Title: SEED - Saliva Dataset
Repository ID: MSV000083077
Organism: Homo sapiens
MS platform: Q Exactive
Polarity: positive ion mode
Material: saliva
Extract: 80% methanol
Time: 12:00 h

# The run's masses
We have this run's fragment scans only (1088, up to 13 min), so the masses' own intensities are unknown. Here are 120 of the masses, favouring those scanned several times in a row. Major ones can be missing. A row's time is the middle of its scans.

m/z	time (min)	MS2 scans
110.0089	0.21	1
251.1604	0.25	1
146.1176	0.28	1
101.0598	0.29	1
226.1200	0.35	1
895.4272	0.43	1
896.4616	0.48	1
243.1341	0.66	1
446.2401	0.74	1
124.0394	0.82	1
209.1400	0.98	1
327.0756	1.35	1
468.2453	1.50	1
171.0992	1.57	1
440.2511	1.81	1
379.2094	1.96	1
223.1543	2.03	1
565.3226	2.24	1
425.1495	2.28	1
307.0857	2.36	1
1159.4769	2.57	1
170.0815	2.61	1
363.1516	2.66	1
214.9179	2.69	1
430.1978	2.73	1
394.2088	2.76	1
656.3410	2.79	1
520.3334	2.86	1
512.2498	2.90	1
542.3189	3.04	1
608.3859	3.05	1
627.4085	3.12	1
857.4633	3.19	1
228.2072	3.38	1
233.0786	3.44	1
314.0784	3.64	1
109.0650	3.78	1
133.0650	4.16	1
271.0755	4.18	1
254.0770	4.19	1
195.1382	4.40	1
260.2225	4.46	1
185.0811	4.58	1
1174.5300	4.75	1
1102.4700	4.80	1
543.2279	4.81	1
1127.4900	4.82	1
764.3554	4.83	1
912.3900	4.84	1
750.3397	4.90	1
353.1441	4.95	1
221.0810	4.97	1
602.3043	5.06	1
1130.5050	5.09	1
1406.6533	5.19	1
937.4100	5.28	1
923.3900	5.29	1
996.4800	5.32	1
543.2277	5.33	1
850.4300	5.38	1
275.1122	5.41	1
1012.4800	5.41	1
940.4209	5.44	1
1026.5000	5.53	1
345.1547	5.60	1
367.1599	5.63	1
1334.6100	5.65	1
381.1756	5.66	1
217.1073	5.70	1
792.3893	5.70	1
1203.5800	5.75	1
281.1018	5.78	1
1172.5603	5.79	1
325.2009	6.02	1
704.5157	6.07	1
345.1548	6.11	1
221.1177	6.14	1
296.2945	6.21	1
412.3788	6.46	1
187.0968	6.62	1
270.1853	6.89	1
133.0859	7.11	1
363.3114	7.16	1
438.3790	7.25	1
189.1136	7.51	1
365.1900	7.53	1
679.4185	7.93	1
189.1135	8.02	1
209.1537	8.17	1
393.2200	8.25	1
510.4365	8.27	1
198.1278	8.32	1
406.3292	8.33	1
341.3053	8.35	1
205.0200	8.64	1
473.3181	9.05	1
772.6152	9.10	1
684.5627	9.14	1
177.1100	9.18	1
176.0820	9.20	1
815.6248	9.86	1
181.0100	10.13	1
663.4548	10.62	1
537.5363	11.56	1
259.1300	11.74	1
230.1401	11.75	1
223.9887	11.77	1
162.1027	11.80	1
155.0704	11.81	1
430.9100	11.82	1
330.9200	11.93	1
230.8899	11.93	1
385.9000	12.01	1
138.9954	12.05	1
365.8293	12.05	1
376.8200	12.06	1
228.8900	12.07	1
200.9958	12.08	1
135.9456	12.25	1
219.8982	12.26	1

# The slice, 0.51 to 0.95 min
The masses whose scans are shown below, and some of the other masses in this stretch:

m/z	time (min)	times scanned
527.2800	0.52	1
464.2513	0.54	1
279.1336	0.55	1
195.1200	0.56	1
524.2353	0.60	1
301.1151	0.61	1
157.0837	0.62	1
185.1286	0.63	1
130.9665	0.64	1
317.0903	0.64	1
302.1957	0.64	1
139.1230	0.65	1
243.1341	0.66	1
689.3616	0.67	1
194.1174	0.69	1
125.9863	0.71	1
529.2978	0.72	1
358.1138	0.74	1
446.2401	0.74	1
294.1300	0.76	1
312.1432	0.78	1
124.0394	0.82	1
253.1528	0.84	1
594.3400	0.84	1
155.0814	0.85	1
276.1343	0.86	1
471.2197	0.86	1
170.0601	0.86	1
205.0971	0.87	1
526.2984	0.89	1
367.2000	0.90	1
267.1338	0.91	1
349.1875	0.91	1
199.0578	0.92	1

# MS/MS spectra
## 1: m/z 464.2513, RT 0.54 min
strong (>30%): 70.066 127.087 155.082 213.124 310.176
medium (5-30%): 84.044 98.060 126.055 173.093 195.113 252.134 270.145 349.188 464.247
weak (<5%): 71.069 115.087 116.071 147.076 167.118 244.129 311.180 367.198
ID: Likely NCC(=O)N1CCCC1C(=O)N1CCCC1C(=O)N1CCCC1C(=O)N1CCCC1C(=O)O or a close isomer (C22H33N5O6, [M+H]+). Estimated probability 0.75. Class: Polypeptides.
Peak formulas, by exact mass: m/z 464.247 C22H34N5O6+ (precursor) | m/z 349.188 C17H25N4O4+ | m/z 310.176 C15H24N3O4+ | m/z 270.145 C12H20N3O4+ | m/z 252.134 C12H18N3O3+ | m/z 244.129 C10H18N3O4+ | m/z 213.124 C10H17N2O3+ | m/z 195.113 C10H15N2O2+ | m/z 173.093 C7H13N2O3+ | m/z 167.118 C9H15N2O+ | m/z 155.082 C7H11N2O2+ | m/z 147.076 C5H11N2O3+ | m/z 127.087 C6H11N2O+ | m/z 126.055 C6H8NO2+ | m/z 116.071 C5H10NO2+ | m/z 115.087 C5H11N2O+ | m/z 98.060 C5H8NO+ | m/z 84.044 C4H6NO+ | m/z 70.066 C4H8N+

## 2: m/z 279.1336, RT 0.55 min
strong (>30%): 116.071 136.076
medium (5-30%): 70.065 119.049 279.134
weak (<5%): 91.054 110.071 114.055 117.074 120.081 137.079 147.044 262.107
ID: [M+H]+ of tyrosyl-proline (C14H18N2O4); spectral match. N1(C(=O)C(N)Cc2ccc(O)cc2)CCCC1C(=O)O Stereochemistry is not determined. (Organic acids and derivatives > Carboxylic acids and derivatives).
Peak formulas, by exact mass: m/z 279.134 C14H19N2O4+ (precursor) | m/z 262.107 C14H16NO4+ | m/z 147.044 C9H7O2+ | m/z 136.076 C8H10NO+ tyrosine immonium | m/z 120.081 C8H10N+ phenylalanine immonium | m/z 119.049 C8H7O+ | m/z 116.071 C5H10NO2+ (piece *N1CCCC1C(=O)O) | m/z 114.055 C5H8NO2+ (piece *N1CCCC1C(=O)O) | m/z 91.054 C7H7+ benzyl/tropylium | m/z 70.065 C4H8N+ pyrrolinium (proline/pyrrolidine immonium)

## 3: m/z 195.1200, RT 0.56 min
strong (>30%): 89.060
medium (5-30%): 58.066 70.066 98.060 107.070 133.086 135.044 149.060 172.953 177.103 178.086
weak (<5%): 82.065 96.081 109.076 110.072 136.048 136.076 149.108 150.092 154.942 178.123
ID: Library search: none. No formula scored well. By mass alone: 98.060 C5H8NO+.

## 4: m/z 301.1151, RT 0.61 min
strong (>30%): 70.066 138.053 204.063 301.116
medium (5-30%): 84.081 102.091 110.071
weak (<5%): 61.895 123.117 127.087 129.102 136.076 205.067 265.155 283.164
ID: Comes out with scan 2, and together they fit one molecule, C14H18N2O4, as [M+H]+ there and [M+Na]+ here. So this ion is probably C14H18N2NaO4+.
Peak formulas, by exact mass: m/z 301.116 C14H18N2NaO4+ (precursor) | m/z 204.063 C9H11NNaO3+ | m/z 138.053 C5H9NNaO2+ | m/z 129.102 C6H13N2O+ | m/z 127.087 C6H11N2O+ | m/z 123.117 C9H15+ | m/z 102.091 C5H12NO+ | m/z 84.081 C5H10N+ | m/z 70.066 C4H8N+
Possible structures for C14H18N2O4 [M+Na]+ (probability): prolyltyrosine, O=C(O)C(Cc1ccc(O)cc1)NC(=O)C1CCCN1: 0.48 | tyrosyl-proline, NC(Cc1ccc(O)cc1)C(=O)N1CCCC1C(=O)O: 0.04 | none of these: 0.48

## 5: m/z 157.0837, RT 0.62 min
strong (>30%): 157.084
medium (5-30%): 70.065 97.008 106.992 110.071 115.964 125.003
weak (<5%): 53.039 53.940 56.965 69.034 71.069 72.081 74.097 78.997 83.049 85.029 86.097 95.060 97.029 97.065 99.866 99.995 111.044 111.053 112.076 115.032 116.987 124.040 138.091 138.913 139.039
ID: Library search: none. No formula scored well. By mass alone: 112.076 C6H10NO+, 111.044 C6H7O2+, 110.071 C5H8N3+, 97.029 C5H5O2+, 95.060 C5H7N2+, 85.029 C4H5O2+, 83.049 C5H7O+. Often a marker: 110.071 (histidine immonium); isomers are possible.

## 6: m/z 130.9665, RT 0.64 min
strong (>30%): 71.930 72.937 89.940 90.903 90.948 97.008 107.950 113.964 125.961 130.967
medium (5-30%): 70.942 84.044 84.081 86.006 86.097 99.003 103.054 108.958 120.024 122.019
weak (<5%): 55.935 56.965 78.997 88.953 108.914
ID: Probably not a sample metabolite as such: iron adduct ion, FeC2H5NO2+. Estimated probability 0.97.

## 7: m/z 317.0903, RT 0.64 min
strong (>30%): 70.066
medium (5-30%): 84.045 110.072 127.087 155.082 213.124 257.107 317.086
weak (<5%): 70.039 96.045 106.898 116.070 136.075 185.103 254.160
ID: Tentative composition C14H18KN2O4+. This ion alone may not settle the call. Estimated probability 0.60.
Peak formulas, by exact mass: m/z 213.124 C10H17N2O3+ | m/z 155.082 C7H11N2O2+ | m/z 136.075 C8H10NO+ | m/z 127.087 C6H11N2O+ | m/z 84.045 C4H6NO+ | m/z 70.066 C4H8N+

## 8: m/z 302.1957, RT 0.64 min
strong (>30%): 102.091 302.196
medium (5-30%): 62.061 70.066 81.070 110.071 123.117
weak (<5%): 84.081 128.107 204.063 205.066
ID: Tentatively CC1(C)CC(OC(=O)CCC(=O)O)CC(C)(C)N1CCO (C15H27NO5, [M+H]+). Estimated probability 0.64.
Peak formulas, by exact mass: m/z 302.196 C15H28NO5+ (precursor) | m/z 128.107 C7H14NO+ | m/z 123.117 C9H15+ | m/z 102.091 C5H12NO+ | m/z 84.081 C5H10N+ | m/z 81.070 C6H9+ | m/z 70.066 C4H8N+ | m/z 62.061 C2H8NO+
Possible structures for C15H27NO5 [M+H]+ (probability): CC1(C)CC(OC(=O)CCC(=O)O)CC(C)(C)N1CCO: 0.64 | CC1(C)CC(O)CC(C)(C)N1CCOC(=O)CCC(=O)O: 0.05 | CCON1C(C)(C)CC(OC(=O)CCC(=O)O)CC1(C)C: 0.04 | CC(O)N1C(C)(C)CC(OC(=O)CCC(=O)O)CC1(C)C: 0.03 | none of these: 0.24

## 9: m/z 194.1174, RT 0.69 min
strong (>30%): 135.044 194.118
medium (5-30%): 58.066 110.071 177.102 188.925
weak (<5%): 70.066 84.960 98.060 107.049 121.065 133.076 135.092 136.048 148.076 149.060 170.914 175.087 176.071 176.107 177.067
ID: Tentatively (4-carboxyphenyl)methyl-trimethylazanium, C[N+](C)(C)Cc1ccc(C(=O)O)cc1 or a related isomer (C11H16NO2, [M]+). Estimated probability 0.51.
Peak formulas, by exact mass: m/z 194.118 C11H16NO2+ (precursor) | m/z 176.107 C11H14NO+ | m/z 149.060 C9H9O2+ | m/z 135.044 C8H7O2+ | m/z 107.049 C7H7O+ | m/z 58.066 C3H8N+
Possible structures for C11H16NO2 [M]+ (probability): (4-carboxyphenyl)methyl-trimethylazanium, C[N+](C)(C)Cc1ccc(C(=O)O)cc1: 0.37 | (3-carboxyphenyl)methyl-trimethylazanium, C[N+](C)(C)Cc1cccc(C(=O)O)c1: 0.03 | none of these: 0.60

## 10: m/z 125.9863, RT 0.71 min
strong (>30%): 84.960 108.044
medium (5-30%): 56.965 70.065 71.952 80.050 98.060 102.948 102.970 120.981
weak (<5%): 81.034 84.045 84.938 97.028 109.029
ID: Probably not a sample metabolite as such: calcium adduct ion, CaC3H4NO2+. Estimated probability 0.65.

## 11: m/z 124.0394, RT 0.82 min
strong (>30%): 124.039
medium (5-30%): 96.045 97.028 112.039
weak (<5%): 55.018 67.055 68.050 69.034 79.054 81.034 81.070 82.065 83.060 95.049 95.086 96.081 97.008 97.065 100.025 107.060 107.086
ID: Tentative composition C6H6NO2+. Estimated probability 0.61.
Peak formulas, by exact mass: m/z 124.039 C6H6NO2+ (precursor) | m/z 97.028 C5H5O2+ | m/z 96.045 C5H6NO+ | m/z 81.034 C5H5O+

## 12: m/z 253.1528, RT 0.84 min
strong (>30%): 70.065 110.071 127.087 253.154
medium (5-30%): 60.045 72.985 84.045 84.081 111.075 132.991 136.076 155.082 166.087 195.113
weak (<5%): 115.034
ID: Tentative composition C11H22N2NaO3+. Estimated probability 0.70. Class: Carboxylic acids and derivatives. A better scan would help confirm this.
Peak formulas, by exact mass: m/z 253.154 C11H22N2NaO3+ (precursor) | m/z 166.087 C9H12NO2+ | m/z 155.082 C7H11N2O2+ | m/z 136.076 C8H10NO+ | m/z 127.087 C6H11N2O+ | m/z 84.081 C5H10N+ | m/z 84.045 C4H6NO+ | m/z 70.065 C4H8N+ | m/z 60.045 C2H6NO+

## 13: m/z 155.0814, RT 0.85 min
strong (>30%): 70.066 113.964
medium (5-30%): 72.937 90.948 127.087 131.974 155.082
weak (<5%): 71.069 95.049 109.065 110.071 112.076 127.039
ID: Tentatively Cyclo-prolylglycine, O=C1NCC(=O)N2CCCC12 or a related isomer (C7H10N2O2, [M+H]+). Estimated probability 0.65.
Peak formulas, by exact mass: m/z 155.082 C7H11N2O2+ (precursor) | m/z 127.087 C6H11N2O+ | m/z 70.066 C4H8N+

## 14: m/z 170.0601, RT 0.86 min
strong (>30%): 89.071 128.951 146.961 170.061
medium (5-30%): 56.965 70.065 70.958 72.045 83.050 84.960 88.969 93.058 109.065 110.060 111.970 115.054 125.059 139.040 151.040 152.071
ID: Ion formula C11H8NO+; adduct and structure open. A better scan would help confirm this.

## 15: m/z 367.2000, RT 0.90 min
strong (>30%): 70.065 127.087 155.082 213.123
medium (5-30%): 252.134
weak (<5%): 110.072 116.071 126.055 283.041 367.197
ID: Tentatively NCC(=O)N1CCCC1C(=O)N1CCCC1C(=O)N1CCCC1C(=O)O or a related isomer (C17H26N4O5, [M+H]+). Estimated probability 0.65. Class: Polypeptides.
Peak formulas, by exact mass: m/z 367.197 C17H27N4O5+ (precursor) | m/z 252.134 C12H18N3O3+ | m/z 213.123 C10H17N2O3+ | m/z 155.082 C7H11N2O2+ | m/z 127.087 C6H11N2O+ | m/z 116.071 C5H10NO2+ | m/z 70.065 C4H8N+

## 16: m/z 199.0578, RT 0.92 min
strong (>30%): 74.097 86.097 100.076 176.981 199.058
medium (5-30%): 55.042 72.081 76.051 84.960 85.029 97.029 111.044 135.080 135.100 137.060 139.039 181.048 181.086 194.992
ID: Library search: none. Candidate ion formulas, none certain: C5H15N2O2S2+, score 0.25. By mass alone: 85.029 C4H5O2+.

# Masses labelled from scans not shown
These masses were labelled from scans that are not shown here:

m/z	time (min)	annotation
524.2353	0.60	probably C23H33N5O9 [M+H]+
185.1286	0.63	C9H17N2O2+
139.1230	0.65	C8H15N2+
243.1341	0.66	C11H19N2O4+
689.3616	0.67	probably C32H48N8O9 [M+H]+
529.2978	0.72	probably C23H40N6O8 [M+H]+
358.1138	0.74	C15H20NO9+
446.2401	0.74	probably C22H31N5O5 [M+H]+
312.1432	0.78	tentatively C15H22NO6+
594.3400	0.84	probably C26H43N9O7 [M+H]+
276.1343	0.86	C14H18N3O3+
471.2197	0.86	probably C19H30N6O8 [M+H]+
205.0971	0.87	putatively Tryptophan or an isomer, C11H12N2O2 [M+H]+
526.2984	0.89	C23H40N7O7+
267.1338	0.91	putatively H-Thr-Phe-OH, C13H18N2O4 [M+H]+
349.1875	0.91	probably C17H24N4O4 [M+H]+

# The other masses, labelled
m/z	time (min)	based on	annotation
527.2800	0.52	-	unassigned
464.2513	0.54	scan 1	likely NCC(=O)N1CCCC1C(=O)N1CCCC1C(=O)N1CCCC1C(=O)N1CCCC1C(=O)O or an isomer, C22H33N5O6 [M+H]+
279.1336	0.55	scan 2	putatively tyrosyl-proline, C14H18N2O4 [M+H]+
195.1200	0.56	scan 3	unassigned
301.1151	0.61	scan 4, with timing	probably [M+Na]+ of the molecule that gives 279.1336 (putatively tyrosyl-proline)
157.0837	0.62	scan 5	unassigned
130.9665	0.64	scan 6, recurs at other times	probably an iron adduct ion (perhaps background, or a peak's tail)
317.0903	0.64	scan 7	tentatively C14H18KN2O4+
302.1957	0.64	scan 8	tentatively CC1(C)CC(OC(=O)CCC(=O)O)CC(C)(C)N1CCO, C15H27NO5 [M+H]+, usually a lab contaminant
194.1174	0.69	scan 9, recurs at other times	tentatively (4-carboxyphenyl)methyl-trimethylazanium or an isomer, C11H16NO2 [M]+, usually a lab contaminant (perhaps background, or a peak's tail)
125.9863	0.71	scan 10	probably a calcium adduct ion
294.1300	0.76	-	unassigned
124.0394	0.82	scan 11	tentatively C6H6NO2+
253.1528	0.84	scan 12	tentatively C11H22N2NaO3+
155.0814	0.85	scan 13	tentatively Cyclo-prolylglycine or an isomer, C7H10N2O2 [M+H]+
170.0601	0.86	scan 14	probably C11H8NO+
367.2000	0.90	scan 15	tentatively NCC(=O)N1CCCC1C(=O)N1CCCC1C(=O)N1CCCC1C(=O)O or an isomer, C17H26N4O5 [M+H]+
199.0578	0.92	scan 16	unassigned

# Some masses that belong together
- At 0.55 min, 2 masses probably come from one molecule, putatively tyrosyl-proline (C14H18N2O4): 279.1336 [M+H]+ and 301.1151 [M+Na]+.